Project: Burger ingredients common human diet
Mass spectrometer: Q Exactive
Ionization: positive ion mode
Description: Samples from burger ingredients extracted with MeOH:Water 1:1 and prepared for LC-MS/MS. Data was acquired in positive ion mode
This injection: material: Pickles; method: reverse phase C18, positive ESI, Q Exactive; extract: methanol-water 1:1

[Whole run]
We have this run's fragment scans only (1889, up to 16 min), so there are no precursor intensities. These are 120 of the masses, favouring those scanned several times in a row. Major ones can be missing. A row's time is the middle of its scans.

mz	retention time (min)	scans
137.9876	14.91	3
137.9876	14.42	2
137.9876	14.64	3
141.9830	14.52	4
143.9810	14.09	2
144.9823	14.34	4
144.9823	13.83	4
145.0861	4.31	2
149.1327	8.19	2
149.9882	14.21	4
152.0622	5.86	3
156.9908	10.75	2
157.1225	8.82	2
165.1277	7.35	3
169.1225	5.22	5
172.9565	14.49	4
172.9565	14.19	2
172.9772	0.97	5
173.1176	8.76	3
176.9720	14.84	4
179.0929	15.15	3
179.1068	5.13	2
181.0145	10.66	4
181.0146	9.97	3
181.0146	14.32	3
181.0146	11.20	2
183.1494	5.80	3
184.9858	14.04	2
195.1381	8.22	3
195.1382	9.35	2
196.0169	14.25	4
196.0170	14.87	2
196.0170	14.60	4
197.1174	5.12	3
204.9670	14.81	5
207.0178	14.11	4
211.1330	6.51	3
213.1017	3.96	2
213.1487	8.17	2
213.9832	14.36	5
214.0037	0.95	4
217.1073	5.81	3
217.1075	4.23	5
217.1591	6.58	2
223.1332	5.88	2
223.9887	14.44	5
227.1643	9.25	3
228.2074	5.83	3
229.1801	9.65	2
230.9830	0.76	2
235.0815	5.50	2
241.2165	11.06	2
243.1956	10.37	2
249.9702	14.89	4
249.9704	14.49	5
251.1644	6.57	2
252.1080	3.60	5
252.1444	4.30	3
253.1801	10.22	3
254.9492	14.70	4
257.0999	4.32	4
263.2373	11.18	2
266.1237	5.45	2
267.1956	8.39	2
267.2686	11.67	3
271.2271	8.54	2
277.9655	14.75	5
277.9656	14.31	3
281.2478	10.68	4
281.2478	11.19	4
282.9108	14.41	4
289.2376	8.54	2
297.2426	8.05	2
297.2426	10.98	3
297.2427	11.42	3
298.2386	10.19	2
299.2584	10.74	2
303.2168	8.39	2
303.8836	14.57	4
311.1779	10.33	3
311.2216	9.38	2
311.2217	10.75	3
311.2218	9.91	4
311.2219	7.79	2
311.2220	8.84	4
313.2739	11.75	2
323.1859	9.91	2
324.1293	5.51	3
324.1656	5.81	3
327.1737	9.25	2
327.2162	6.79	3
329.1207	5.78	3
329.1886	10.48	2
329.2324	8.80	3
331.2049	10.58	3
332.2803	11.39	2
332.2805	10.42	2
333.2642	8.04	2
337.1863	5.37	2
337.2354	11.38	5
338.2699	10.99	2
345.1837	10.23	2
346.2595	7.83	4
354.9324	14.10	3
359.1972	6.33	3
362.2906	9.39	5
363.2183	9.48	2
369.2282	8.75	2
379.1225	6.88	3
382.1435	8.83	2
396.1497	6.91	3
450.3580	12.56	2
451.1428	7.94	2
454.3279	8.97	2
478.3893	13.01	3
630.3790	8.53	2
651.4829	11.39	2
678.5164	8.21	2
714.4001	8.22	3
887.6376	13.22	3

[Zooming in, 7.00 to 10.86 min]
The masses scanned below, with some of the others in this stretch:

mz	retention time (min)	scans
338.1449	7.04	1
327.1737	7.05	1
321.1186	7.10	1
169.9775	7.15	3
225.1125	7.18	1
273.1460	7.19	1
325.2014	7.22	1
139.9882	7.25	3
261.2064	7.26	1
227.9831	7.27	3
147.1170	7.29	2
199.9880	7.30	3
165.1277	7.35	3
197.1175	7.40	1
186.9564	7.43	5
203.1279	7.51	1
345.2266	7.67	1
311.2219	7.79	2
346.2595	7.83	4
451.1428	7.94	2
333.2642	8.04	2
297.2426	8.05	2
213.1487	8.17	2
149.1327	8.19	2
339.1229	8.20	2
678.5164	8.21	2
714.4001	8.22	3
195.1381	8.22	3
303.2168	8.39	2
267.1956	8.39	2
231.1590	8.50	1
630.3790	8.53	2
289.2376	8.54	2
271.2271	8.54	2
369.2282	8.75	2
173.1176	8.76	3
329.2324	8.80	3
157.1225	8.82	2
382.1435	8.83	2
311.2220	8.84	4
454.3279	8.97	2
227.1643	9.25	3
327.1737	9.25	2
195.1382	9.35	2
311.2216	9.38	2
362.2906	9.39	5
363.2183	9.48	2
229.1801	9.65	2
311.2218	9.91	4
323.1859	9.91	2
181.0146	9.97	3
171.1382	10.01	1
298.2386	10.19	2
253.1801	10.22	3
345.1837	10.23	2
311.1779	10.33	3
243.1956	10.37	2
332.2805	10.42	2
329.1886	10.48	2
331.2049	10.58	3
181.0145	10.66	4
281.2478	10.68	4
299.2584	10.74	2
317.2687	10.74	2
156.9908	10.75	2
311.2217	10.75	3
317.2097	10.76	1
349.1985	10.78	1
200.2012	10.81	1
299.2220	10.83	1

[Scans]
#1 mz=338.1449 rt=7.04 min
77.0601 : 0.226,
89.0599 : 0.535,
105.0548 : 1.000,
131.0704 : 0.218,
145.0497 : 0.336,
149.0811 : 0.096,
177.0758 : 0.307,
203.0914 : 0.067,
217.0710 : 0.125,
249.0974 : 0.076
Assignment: Ion C13H24NO9+, likely [M+NH4]+ of C13H20O9; structure open.
Fragment ions:
  m/z 77.0601 C3H9O2+
  m/z 89.0599 C4H9O2+
  m/z 105.0548 C4H9O3+
  m/z 131.0704 C6H11O3+
  m/z 145.0497 C6H9O4+ (C7H15NO5 lost)
  m/z 149.0811 C6H13O4+ (C7H11NO5 lost)
  m/z 177.0758 C7H13O5+ (C6H11NO4 lost)
  m/z 203.0914 C9H15O5+ (C4H9NO4 lost)
  m/z 217.0710 C9H13O6+ (C4H11NO3 lost)
  m/z 249.0974 C10H17O7+ (C3H7NO2 lost)
Possible structures for C13H20O9 [M+NH4]+ (probability):
  0.18 COC(C)C(=O)OC(C)C(=O)OC(C)C(=O)OC(C)C(=O)O
  0.13 COC(=O)C(C)OC(=O)C(C)OC(=O)C(C)OC(=O)C(C)O (in silico)
  0.69 none of these

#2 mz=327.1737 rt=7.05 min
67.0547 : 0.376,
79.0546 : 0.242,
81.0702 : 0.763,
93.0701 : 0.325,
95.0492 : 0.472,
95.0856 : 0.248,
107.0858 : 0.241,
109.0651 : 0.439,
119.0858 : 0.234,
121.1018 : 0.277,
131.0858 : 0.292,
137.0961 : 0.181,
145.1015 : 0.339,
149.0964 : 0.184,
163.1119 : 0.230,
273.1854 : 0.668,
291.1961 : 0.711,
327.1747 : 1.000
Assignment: Neutral losses: HCl to 291.1961. Small ions: 163.1119 C11H15O+, 149.0964 C10H13O+, 145.1015 C11H13+, 137.0961 C9H13O+, 131.0858 C10H11+, 119.0858 C9H11+, 109.0651 C7H9O+, 107.0858 C8H11+, 95.0856 C7H11+, 95.0492 C6H7O+, 93.0701 C7H9+, 81.0702 C6H9+, 79.0546 C6H7+, 67.0547 C5H7+. No formula scored well. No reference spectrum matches.

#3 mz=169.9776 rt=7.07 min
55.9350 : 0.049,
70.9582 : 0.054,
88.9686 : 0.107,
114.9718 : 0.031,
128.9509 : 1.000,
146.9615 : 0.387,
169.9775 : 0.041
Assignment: Reads as inorganic or metal-containing ion.

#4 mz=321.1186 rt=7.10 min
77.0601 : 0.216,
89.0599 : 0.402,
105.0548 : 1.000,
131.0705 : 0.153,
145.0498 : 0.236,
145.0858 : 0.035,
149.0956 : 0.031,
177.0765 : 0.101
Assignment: Comes out with scan 1, and the two masses fit one molecule, C13H20O9, as [M+NH4]+ there and [M+H]+ here. So this ion is probably C13H21O9+.
Fragment ions:
  m/z 77.0601 C3H9O2+
  m/z 89.0599 C4H9O2+
  m/z 105.0548 C4H9O3+
  m/z 131.0705 C6H11O3+ (C7H10O6 lost)
  m/z 145.0498 C6H9O4+ (C7H12O5 lost)
  m/z 177.0765 C7H13O5+ (C6H8O4 lost)
Possible structures for C13H20O9 [M+H]+ (probability):
  0.13 COC(=O)C(C)OC(=O)C(C)OC(=O)C(C)OC(=O)C(C)O (in silico)
  0.87 none of these

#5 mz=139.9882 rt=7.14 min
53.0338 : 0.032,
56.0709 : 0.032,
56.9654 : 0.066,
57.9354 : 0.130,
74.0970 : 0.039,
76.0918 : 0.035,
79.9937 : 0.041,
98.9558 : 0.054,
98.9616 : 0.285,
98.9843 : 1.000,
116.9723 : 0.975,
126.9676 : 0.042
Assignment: Reads as inorganic or metal-containing ion.

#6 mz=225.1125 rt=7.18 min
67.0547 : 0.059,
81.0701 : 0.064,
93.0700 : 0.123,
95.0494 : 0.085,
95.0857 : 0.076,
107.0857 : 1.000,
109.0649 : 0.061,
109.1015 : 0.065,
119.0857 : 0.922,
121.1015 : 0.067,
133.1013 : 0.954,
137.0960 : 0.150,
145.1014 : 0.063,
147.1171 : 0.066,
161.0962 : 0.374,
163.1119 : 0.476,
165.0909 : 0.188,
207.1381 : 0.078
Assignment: Ion C12H17O4+, likely [M+H]+ of C12H16O4; structure open.
Fragment ions:
  m/z 67.0547 C5H7+ (C7H10O4 lost)
  m/z 81.0701 C6H9+ (C6H8O4 lost)
  m/z 93.0700 C7H9+ (C5H8O4 lost)
  m/z 95.0494 C6H7O+ (C6H10O3 lost)
  m/z 95.0857 C7H11+ (C5H6O4 lost)
  m/z 107.0857 C8H11+ (C4H6O4 lost)
  m/z 109.0649 C7H9O+ (C5H8O3 lost)
  m/z 109.1015 C8H13+ (C4H4O4 lost)
  m/z 119.0857 C9H11+ (C3H6O4 lost)
  m/z 133.1013 C10H13+ (C2H4O4 lost)
  m/z 137.0960 C9H13O+ (C3H4O3 lost)
  m/z 145.1014 C11H13+ (CH4O4 lost)
  m/z 147.1171 C11H15+ (CH2O4 lost)
  m/z 161.0962 C11H13O+ (CH2O2 + H2O lost)
  m/z 163.1119 C11H15O+ (CH2O3 lost)
  m/z 165.0909 C10H13O2+ (C2H4O2 lost)

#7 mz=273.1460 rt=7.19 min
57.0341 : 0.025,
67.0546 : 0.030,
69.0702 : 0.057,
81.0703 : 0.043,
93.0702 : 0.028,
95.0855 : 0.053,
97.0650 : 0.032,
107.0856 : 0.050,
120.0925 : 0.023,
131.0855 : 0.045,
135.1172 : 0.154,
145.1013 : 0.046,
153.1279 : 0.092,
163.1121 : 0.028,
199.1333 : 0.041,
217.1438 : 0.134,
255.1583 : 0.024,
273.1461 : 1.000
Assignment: Best ion formula, uncertain: C15H22NaO3+. Another ion of the same compound would help confirm this.
Fragment ions:
  m/z 57.0341 C3H5O+
  m/z 67.0546 C5H7+
  m/z 69.0702 C5H9+
  m/z 81.0703 C6H9+ (C9H13NaO3 lost)
  m/z 93.0702 C7H9+ (C8H13NaO3 lost)
  m/z 95.0855 C7H11+ (C8H11NaO3 lost)
  m/z 97.0650 C6H9O+ (C9H13NaO2 lost)
  m/z 107.0856 C8H11+ (C7H11NaO3 lost)
  m/z 131.0855 C10H11+ (C5H11NaO3 lost)
  m/z 135.1172 C10H15+ (C5H7NaO3 lost)
  m/z 145.1013 C11H13+ (C4H9NaO3 lost)
  m/z 153.1279 C10H17O+ (C5H5NaO2 lost)
  m/z 163.1121 C11H15O+ (C4H7NaO2 lost)
  m/z 199.1333 C11H19O3+ (C4H3Na lost)
  m/z 273.1461 C15H22NaO3+ (precursor)

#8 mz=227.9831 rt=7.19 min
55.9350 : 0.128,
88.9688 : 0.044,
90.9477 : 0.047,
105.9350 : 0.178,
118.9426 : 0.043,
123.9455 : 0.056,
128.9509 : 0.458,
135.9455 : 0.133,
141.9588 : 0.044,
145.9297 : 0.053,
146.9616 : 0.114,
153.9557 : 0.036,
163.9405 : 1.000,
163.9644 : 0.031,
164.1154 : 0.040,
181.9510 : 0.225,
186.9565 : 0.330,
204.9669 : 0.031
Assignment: Reads as inorganic or metal-containing ion.

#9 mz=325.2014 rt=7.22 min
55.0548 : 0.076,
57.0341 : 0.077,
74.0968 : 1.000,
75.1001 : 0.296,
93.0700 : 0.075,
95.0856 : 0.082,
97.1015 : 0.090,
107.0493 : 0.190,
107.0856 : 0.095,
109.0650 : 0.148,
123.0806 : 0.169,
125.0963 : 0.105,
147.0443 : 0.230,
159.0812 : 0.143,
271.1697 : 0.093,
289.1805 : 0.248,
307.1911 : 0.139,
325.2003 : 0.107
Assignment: Ion formula C18H29O5+; adduct and structure open.
Fragment ions:
  m/z 55.0548 C4H7+
  m/z 57.0341 C3H5O+
  m/z 93.0700 C7H9+
  m/z 95.0856 C7H11+
  m/z 97.1015 C7H13+
  m/z 107.0493 C7H7O+
  m/z 107.0856 C8H11+
  m/z 109.0650 C7H9O+
  m/z 123.0806 C8H11O+
  m/z 125.0963 C8H13O+
  m/z 147.0443 C9H7O2+
  m/z 159.0812 C11H11O+
  m/z 271.1697 C18H23O2+ (3 H2O lost)
  m/z 289.1805 C18H25O3+ (2 H2O lost)
  m/z 307.1911 C18H27O4+ (H2O lost)
  m/z 325.2003 C18H29O5+ (precursor)

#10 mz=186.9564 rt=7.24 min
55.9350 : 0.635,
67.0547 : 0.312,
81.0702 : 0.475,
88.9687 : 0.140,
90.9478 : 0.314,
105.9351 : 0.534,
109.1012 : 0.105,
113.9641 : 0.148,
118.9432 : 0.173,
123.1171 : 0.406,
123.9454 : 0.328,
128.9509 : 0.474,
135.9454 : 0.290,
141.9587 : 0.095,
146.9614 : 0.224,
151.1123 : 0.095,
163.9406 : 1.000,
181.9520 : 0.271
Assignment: Reads as inorganic or metal-containing ion.

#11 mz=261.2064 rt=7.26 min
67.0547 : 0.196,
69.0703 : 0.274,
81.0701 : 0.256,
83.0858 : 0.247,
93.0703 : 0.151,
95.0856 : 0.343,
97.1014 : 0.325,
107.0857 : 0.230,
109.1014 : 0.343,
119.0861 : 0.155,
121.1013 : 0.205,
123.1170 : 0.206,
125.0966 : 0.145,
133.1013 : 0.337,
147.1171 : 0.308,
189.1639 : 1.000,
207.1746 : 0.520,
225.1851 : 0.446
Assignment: Ion C14H29O4+, likely [M+H]+ of C14H28O4; structure open.
Fragment ions:
  m/z 67.0547 C5H7+
  m/z 69.0703 C5H9+ (C9H20O4 lost)
  m/z 81.0701 C6H9+
  m/z 83.0858 C6H11+ (C8H18O4 lost)
  m/z 93.0703 C7H9+
  m/z 95.0856 C7H11+
  m/z 97.1014 C7H13+ (C7H16O4 lost)
  m/z 107.0857 C8H11+
  m/z 109.1014 C8H13+
  m/z 119.0861 C9H11+
  m/z 123.1170 C9H15+
  m/z 125.0966 C8H13O+
  m/z 133.1013 C10H13+
  m/z 147.1171 C11H15+
  m/z 189.1639 C14H21+
  m/z 207.1746 C14H23O+ (3 H2O lost)
  m/z 225.1851 C14H25O2+ (2 H2O lost)

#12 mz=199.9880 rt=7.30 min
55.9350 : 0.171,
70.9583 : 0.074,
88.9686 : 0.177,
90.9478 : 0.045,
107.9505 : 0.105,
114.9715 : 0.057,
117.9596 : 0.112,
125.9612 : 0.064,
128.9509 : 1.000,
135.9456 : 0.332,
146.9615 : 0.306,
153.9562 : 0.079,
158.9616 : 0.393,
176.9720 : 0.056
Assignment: Reads as inorganic or metal-containing ion.

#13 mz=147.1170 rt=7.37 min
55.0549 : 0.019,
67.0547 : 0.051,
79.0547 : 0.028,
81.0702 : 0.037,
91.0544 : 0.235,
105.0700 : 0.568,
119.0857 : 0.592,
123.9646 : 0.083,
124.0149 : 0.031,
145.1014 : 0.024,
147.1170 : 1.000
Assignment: Ion formula C11H15+; adduct and structure open. Possibly formed in the source.
Fragment ions:
  m/z 67.0547 C5H7+ (C6H8 lost)
  m/z 79.0547 C6H7+ (C5H8 lost)
  m/z 81.0702 C6H9+ (C5H6 lost)
  m/z 91.0544 C7H7+ (C4H8 lost)
  m/z 105.0700 C8H9+ (C3H6 lost)
  m/z 119.0857 C9H11+ (C2H4 lost)
  m/z 147.1170 C11H15+ (precursor)

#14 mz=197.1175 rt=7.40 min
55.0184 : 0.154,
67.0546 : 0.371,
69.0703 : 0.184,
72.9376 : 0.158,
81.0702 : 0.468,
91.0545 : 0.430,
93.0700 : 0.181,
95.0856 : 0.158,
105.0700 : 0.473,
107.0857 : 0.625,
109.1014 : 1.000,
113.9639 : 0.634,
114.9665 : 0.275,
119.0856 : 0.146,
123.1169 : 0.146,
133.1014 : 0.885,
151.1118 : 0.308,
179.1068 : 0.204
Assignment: Ion formula C11H17O3+; adduct and structure open.
Fragment ions:
  m/z 55.0184 C3H3O+ (C8H14O2 lost)
  m/z 67.0546 C5H7+ (C6H10O3 lost)
  m/z 69.0703 C5H9+ (C6H8O3 lost)
  m/z 81.0702 C6H9+ (C5H8O3 lost)
  m/z 91.0545 C7H7+ (C4H10O3 lost)
  m/z 93.0700 C7H9+ (C4H8O3 lost)
  m/z 95.0856 C7H11+ (C4H6O3 lost)
  m/z 105.0700 C8H9+ (C3H8O3 lost)
  m/z 107.0857 C8H11+ (C3H6O3 lost)
  m/z 109.1014 C8H13+ (C3H4O3 lost)
  m/z 119.0856 C9H11+ (C2H6O3 lost)
  m/z 123.1169 C9H15+ (C2H2O3 lost)
  m/z 133.1014 C10H13+ (CH2O2 + H2O lost)
  m/z 151.1118 C10H15O+ (CH2O2 lost)
  m/z 179.1068 C11H15O2+ (H2O lost)
Possible structures for C11H16O3 [M+H]+ (probability):
  0.26 Loliolide, CC1(C)CC(O)CC2(C)OC(=O)C=C12
  0.04 1-oxacyclododec-9-ene-2,12-dione, O=C1CC=CCCCCCCC(=O)O1
  0.70 none of these

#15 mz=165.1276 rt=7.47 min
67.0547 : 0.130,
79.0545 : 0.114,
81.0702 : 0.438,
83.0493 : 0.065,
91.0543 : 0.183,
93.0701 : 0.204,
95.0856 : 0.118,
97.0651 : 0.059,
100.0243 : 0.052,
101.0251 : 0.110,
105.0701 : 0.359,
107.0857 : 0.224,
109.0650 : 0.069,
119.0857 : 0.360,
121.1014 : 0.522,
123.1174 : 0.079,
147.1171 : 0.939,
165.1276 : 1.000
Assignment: Ion formula C11H17O+; adduct and structure open. Likely class: Organooxygen compounds. Possibly formed in the source.
Fragment ions:
  m/z 67.0547 C5H7+ (C6H10O lost)
  m/z 79.0545 C6H7+ (C5H10O lost)
  m/z 81.0702 C6H9+ (C5H8O lost)
  m/z 83.0493 C5H7O+ (C6H10 lost)
  m/z 91.0543 C7H7+ (C4H10O lost)
  m/z 93.0701 C7H9+ (C4H8O lost)
  m/z 95.0856 C7H11+ (C4H6O lost)
  m/z 97.0651 C6H9O+ (C5H8 lost)
  m/z 105.0701 C8H9+ (C3H8O lost)
  m/z 107.0857 C8H11+ (C3H6O lost)
  m/z 109.0650 C7H9O+ (C4H8 lost)
  m/z 119.0857 C9H11+ (C2H6O lost)
  m/z 123.1174 C9H15+ (C2H2O lost)
  m/z 147.1171 C11H15+ (H2O lost)
  m/z 165.1276 C11H17O+ (precursor)

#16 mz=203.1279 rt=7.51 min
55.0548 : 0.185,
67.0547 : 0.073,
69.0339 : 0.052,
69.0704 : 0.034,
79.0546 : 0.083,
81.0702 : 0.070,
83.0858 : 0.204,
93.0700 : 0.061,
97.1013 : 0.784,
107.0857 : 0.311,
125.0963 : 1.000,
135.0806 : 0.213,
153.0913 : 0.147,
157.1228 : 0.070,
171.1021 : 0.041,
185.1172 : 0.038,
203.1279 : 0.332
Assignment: Ion formula C10H19O4+; adduct and structure open.
Fragment ions:
  m/z 55.0548 C4H7+ (C6H12O4 lost)
  m/z 67.0547 C5H7+ (C5H12O4 lost)
  m/z 69.0339 C4H5O+ (C6H14O3 lost)
  m/z 79.0546 C6H7+
  m/z 81.0702 C6H9+ (C4H10O4 lost)
  m/z 83.0858 C6H11+ (C4H8O4 lost)
  m/z 93.0700 C7H9+
  m/z 97.1013 C7H13+ (C3H6O4 lost)
  m/z 107.0857 C8H11+
  m/z 125.0963 C8H13O+ (C2H6O3 lost)
  m/z 135.0806 C9H11O+
  m/z 153.0913 C9H13O2+
  m/z 157.1228 C9H17O2+ (CH2O2 lost)
  m/z 171.1021 C9H15O3+ (CH4O lost)
  m/z 203.1279 C10H19O4+ (precursor)

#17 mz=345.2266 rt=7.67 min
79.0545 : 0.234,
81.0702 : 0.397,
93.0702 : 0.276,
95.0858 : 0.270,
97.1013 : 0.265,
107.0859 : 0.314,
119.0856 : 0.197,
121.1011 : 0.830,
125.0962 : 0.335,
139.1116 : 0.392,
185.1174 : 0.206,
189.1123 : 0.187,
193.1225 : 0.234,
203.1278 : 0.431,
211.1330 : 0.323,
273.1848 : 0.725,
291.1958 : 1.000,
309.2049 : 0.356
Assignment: Ion C18H33O6+, likely [M+H]+ of C18H32O6; structure open.
Fragment ions:
  m/z 79.0545 C6H7+
  m/z 81.0702 C6H9+
  m/z 93.0702 C7H9+
  m/z 95.0858 C7H11+
  m/z 97.1013 C7H13+
  m/z 107.0859 C8H11+
  m/z 119.0856 C9H11+
  m/z 125.0962 C8H13O+
  m/z 139.1116 C9H15O+
  m/z 185.1174 C10H17O3+ (C8H16O3 lost)
  m/z 189.1123 C9H17O4+ (C9H16O2 lost)
  m/z 203.1278 C10H19O4+ (C8H14O2 lost)
  m/z 211.1330 C12H19O3+ (C6H14O3 lost)
  m/z 273.1848 C18H25O2+
  m/z 291.1958 C18H27O3+ (3 H2O lost)
Possible structures for C18H32O6 [M+H]+ (probability):
  0.13 delta14-9-PhytoF, CCC(O)C=CC(O)C1CC(O)C(CCCCCCCC(=O)O)O1
  0.08 FA 18:2+4O, CCC(O)C1CC(O)C(C=CC(O)CCCCCCCC(=O)O)O1
  0.06 delta10-13-PhytoF, CCC1OC(C(O)C=CC(O)CCCCCCCC(=O)O)CC1O
  0.04 delta14-10-PhytoF, CCC(O)C=CC1OC(C(O)CCCCCCCC(=O)O)CC1O
  0.69 none of these

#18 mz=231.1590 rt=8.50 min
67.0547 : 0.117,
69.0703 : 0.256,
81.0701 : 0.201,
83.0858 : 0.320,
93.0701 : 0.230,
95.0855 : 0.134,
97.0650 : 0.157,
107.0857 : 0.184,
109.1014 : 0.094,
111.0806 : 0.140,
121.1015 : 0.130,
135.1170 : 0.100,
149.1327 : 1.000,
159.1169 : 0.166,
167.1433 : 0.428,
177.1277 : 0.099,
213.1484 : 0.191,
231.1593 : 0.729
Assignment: Ion C12H23O4+, likely [M+H]+ of C12H22O4; structure open.
Fragment ions:
  m/z 67.0547 C5H7+ (C7H16O4 lost)
  m/z 69.0703 C5H9+ (C7H14O4 lost)
  m/z 81.0701 C6H9+ (C6H14O4 lost)
  m/z 83.0858 C6H11+ (C6H12O4 lost)
  m/z 93.0701 C7H9+
  m/z 95.0855 C7H11+ (C5H12O4 lost)
  m/z 97.0650 C6H9O+ (C6H14O3 lost)
  m/z 107.0857 C8H11+
  m/z 109.1014 C8H13+ (C4H10O4 lost)
  m/z 111.0806 C7H11O+ (C5H12O3 lost)
  m/z 135.1170 C10H15+
  m/z 149.1327 C11H17+
  m/z 159.1169 C12H15+
  m/z 167.1433 C11H19O+ (CH2O2 + H2O lost)
  m/z 177.1277 C12H17O+ (3 H2O lost)
  m/z 213.1484 C12H21O3+ (H2O lost)
  m/z 231.1593 C12H23O4+ (precursor)
Possible structures for C12H22O4 [M+H]+ (probability):
  0.39 Dodecanedioic acid, O=C(O)CCCCCCCCCCC(=O)O
  0.61 none of these

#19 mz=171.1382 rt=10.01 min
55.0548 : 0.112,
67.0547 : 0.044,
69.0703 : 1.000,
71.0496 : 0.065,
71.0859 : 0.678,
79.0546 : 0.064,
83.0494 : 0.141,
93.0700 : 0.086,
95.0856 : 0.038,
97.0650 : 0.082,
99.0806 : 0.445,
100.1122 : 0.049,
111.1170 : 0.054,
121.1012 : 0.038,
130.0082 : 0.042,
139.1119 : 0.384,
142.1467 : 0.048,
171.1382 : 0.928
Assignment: Ion formula C10H19O2+; adduct and structure open.
Fragment ions:
  m/z 55.0548 C4H7+ (C6H12O2 lost)
  m/z 67.0547 C5H7+ (C5H12O2 lost)
  m/z 69.0703 C5H9+ (C5H10O2 lost)
  m/z 71.0496 C4H7O+ (C6H12O lost)
  m/z 71.0859 C5H11+ (C5H8O2 lost)
  m/z 79.0546 C6H7+
  m/z 83.0494 C5H7O+ (C5H12O lost)
  m/z 93.0700 C7H9+
  m/z 97.0650 C6H9O+ (C4H10O lost)
  m/z 99.0806 C6H11O+ (C4H8O lost)
  m/z 111.1170 C8H15+ (C2H4O2 lost)
  m/z 139.1119 C9H15O+ (CH4O lost)
  m/z 171.1382 C10H19O2+ (precursor)

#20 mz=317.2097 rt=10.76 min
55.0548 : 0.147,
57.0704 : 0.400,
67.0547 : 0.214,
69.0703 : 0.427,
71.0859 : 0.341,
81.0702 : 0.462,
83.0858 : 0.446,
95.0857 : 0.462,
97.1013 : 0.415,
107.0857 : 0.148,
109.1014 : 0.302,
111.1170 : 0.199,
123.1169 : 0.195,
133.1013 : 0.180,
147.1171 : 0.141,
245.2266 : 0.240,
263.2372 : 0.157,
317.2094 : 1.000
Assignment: Best ion formula, uncertain: C18H30NaO3+. Another ion of the same compound would help confirm this.
Fragment ions:
  m/z 55.0548 C4H7+
  m/z 57.0704 C4H9+
  m/z 67.0547 C5H7+
  m/z 69.0703 C5H9+
  m/z 71.0859 C5H11+
  m/z 81.0702 C6H9+
  m/z 83.0858 C6H11+
  m/z 95.0857 C7H11+
  m/z 97.1013 C7H13+
  m/z 107.0857 C8H11+
  m/z 109.1014 C8H13+
  m/z 111.1170 C8H15+
  m/z 123.1169 C9H15+ (C9H15NaO3 lost)
  m/z 133.1013 C10H13+ (C8H17NaO3 lost)
  m/z 147.1171 C11H15+ (C7H15NaO3 lost)
  m/z 317.2094 C18H30NaO3+ (precursor)

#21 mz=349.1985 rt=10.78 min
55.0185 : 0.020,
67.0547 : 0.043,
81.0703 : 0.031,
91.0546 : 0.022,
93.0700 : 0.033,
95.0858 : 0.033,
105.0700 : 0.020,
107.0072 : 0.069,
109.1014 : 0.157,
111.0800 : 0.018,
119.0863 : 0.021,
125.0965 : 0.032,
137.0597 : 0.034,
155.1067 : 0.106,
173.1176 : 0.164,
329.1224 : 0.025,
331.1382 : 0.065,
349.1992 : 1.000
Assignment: Ion C18H30NaO5+, likely [M+Na]+ of C18H30O5; structure open.
Fragment ions:
  m/z 55.0185 C3H3O+
  m/z 67.0547 C5H7+
  m/z 81.0703 C6H9+
  m/z 91.0546 C7H7+
  m/z 93.0700 C7H9+
  m/z 95.0858 C7H11+
  m/z 105.0700 C8H9+
  m/z 109.1014 C8H13+
  m/z 111.0800 C7H11O+
  m/z 119.0863 C9H11+
  m/z 125.0965 C8H13O+
  m/z 137.0597 C8H9O2+
  m/z 155.1067 C9H15O2+ (C9H15NaO3 lost)
  m/z 173.1176 C9H17O3+ (C9H13NaO2 lost)
  m/z 349.1992 C18H30NaO5+ (precursor)

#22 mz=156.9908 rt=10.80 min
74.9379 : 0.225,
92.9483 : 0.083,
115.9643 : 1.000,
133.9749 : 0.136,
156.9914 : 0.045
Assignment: Reads as inorganic or metal-containing ion.

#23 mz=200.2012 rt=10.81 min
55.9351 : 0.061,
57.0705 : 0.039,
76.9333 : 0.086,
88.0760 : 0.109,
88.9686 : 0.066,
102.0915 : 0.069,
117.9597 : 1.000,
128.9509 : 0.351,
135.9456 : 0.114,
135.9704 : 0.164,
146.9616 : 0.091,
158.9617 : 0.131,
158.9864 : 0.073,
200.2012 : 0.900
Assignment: Ion formula C12H26NO+; adduct and structure open. Some main peaks are unassigned, so the spectrum may be mixed.

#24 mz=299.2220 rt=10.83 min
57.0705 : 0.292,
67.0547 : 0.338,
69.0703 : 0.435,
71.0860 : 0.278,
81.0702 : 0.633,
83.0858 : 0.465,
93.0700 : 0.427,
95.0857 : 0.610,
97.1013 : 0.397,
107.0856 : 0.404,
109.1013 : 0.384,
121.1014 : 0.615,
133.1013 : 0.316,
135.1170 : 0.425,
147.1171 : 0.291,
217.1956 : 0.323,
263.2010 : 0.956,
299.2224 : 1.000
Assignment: Ion formula C17H31O4+; adduct and structure open.
Fragment ions:
  m/z 57.0705 C4H9+
  m/z 67.0547 C5H7+
  m/z 69.0703 C5H9+
  m/z 71.0860 C5H11+
  m/z 81.0702 C6H9+
  m/z 83.0858 C6H11+
  m/z 93.0700 C7H9+
  m/z 95.0857 C7H11+
  m/z 97.1013 C7H13+
  m/z 107.0856 C8H11+ (C9H20O4 lost)
  m/z 109.1013 C8H13+ (C9H18O4 lost)
  m/z 133.1013 C10H13+
  m/z 135.1170 C10H15+ (C7H16O4 lost)
  m/z 147.1171 C11H15+
  m/z 217.1956 C16H25+
  m/z 263.2010 C17H27O2+ (2 H2O lost)
  m/z 299.2224 C17H31O4+ (precursor)

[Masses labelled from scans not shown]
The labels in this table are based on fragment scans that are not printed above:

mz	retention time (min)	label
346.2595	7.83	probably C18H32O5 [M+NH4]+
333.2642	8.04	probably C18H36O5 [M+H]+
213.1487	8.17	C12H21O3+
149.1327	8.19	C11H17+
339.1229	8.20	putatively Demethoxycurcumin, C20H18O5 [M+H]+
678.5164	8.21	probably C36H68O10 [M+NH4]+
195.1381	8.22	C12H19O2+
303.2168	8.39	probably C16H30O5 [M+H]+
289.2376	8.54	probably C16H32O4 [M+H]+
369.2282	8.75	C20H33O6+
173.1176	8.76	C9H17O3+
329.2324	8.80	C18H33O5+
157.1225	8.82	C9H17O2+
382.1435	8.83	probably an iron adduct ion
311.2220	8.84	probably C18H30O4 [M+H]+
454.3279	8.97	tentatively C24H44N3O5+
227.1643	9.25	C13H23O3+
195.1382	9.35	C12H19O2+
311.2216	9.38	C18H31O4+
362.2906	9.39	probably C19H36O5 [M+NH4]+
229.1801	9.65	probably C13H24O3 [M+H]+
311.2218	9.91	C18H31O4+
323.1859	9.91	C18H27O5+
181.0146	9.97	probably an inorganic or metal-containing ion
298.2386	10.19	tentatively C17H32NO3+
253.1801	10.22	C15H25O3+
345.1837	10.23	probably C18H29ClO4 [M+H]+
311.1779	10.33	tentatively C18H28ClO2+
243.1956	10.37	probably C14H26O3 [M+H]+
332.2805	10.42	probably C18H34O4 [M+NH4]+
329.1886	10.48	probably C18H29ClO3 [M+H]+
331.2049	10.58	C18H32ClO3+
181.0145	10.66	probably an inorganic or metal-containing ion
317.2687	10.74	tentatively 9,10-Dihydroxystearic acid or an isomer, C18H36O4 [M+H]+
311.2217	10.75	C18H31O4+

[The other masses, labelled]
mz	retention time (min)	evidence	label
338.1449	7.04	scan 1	probably C13H20O9 [M+NH4]+
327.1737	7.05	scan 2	not assigned
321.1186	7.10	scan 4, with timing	probably [M+H]+ of the molecule that gives 338.1449 (C13H20O9)
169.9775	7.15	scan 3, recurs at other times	probably an inorganic or metal-containing ion (perhaps background, or a peak's tail)
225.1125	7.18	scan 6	probably C12H16O4 [M+H]+
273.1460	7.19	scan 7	tentatively C15H22NaO3+
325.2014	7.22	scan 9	C18H29O5+
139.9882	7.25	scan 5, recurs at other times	probably an inorganic or metal-containing ion (perhaps background, or a peak's tail)
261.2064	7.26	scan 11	probably C14H28O4 [M+H]+
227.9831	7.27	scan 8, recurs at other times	probably an inorganic or metal-containing ion (perhaps background, or a peak's tail)
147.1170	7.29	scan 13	C11H15+
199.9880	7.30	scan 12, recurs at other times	probably an inorganic or metal-containing ion (perhaps background, or a peak's tail)
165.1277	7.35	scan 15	C11H17O+
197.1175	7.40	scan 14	C11H17O3+
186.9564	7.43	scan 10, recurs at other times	probably an inorganic or metal-containing ion (perhaps background, or a peak's tail)
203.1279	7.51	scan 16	C10H19O4+
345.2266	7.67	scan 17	probably C18H32O6 [M+H]+
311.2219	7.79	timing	probably [M+H-H2O]+ of the molecule that gives 346.2595 (C18H32O5)
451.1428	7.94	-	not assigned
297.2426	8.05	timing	probably [M+H-2H2O]+ of the molecule that gives 333.2642 (C18H36O5)
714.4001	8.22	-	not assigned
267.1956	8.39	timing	probably [M+H-2H2O]+ of the molecule that gives 303.2168 (C16H30O5)
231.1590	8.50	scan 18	probably C12H22O4 [M+H]+
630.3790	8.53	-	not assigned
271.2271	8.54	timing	probably [M+H-H2O]+ of the molecule that gives 289.2376 (C16H32O4)
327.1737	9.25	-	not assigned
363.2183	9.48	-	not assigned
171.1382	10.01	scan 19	C10H19O2+
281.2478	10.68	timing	probably [M+H-2H2O]+ of the molecule that gives 317.2687 (tentatively 9,10-Dihydroxystearic acid or an isomer)
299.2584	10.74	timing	probably [M+H-H2O]+ of the molecule that gives 317.2687 (tentatively 9,10-Dihydroxystearic acid or an isomer)
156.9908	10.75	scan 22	probably an inorganic or metal-containing ion
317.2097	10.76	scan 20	tentatively C18H30NaO3+
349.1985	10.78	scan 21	probably C18H30O5 [M+Na]+
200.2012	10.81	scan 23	probably C12H26NO+ (the spectrum may be mixed)
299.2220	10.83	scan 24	C17H31O4+

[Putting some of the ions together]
- At 7.04 min, 2 masses probably come from one molecule, C13H20O9: 338.1449 [M+NH4]+ and 321.1186 [M+H]+.
- At 7.83 min, 2 masses probably come from one molecule, C18H32O5: 346.2595 [M+NH4]+ and 311.2219 [M+H-H2O]+.
- At 8.04 min, 2 masses probably come from one molecule, C18H36O5: 333.2642 [M+H]+ and 297.2426 [M+H-2H2O]+.
- At 8.39 min, 2 masses probably come from one molecule, C16H30O5: 303.2168 [M+H]+ and 267.1956 [M+H-2H2O]+.
- At 8.54 min, 2 masses probably come from one molecule, C16H32O4: 289.2376 [M+H]+ and 271.2271 [M+H-H2O]+.
- At 10.74 min, 3 masses probably come from one molecule, tentatively 9,10-Dihydroxystearic acid or an isomer (C18H36O4): 317.2687 [M+H]+, 299.2584 [M+H-H2O]+ and 281.2478 [M+H-2H2O]+.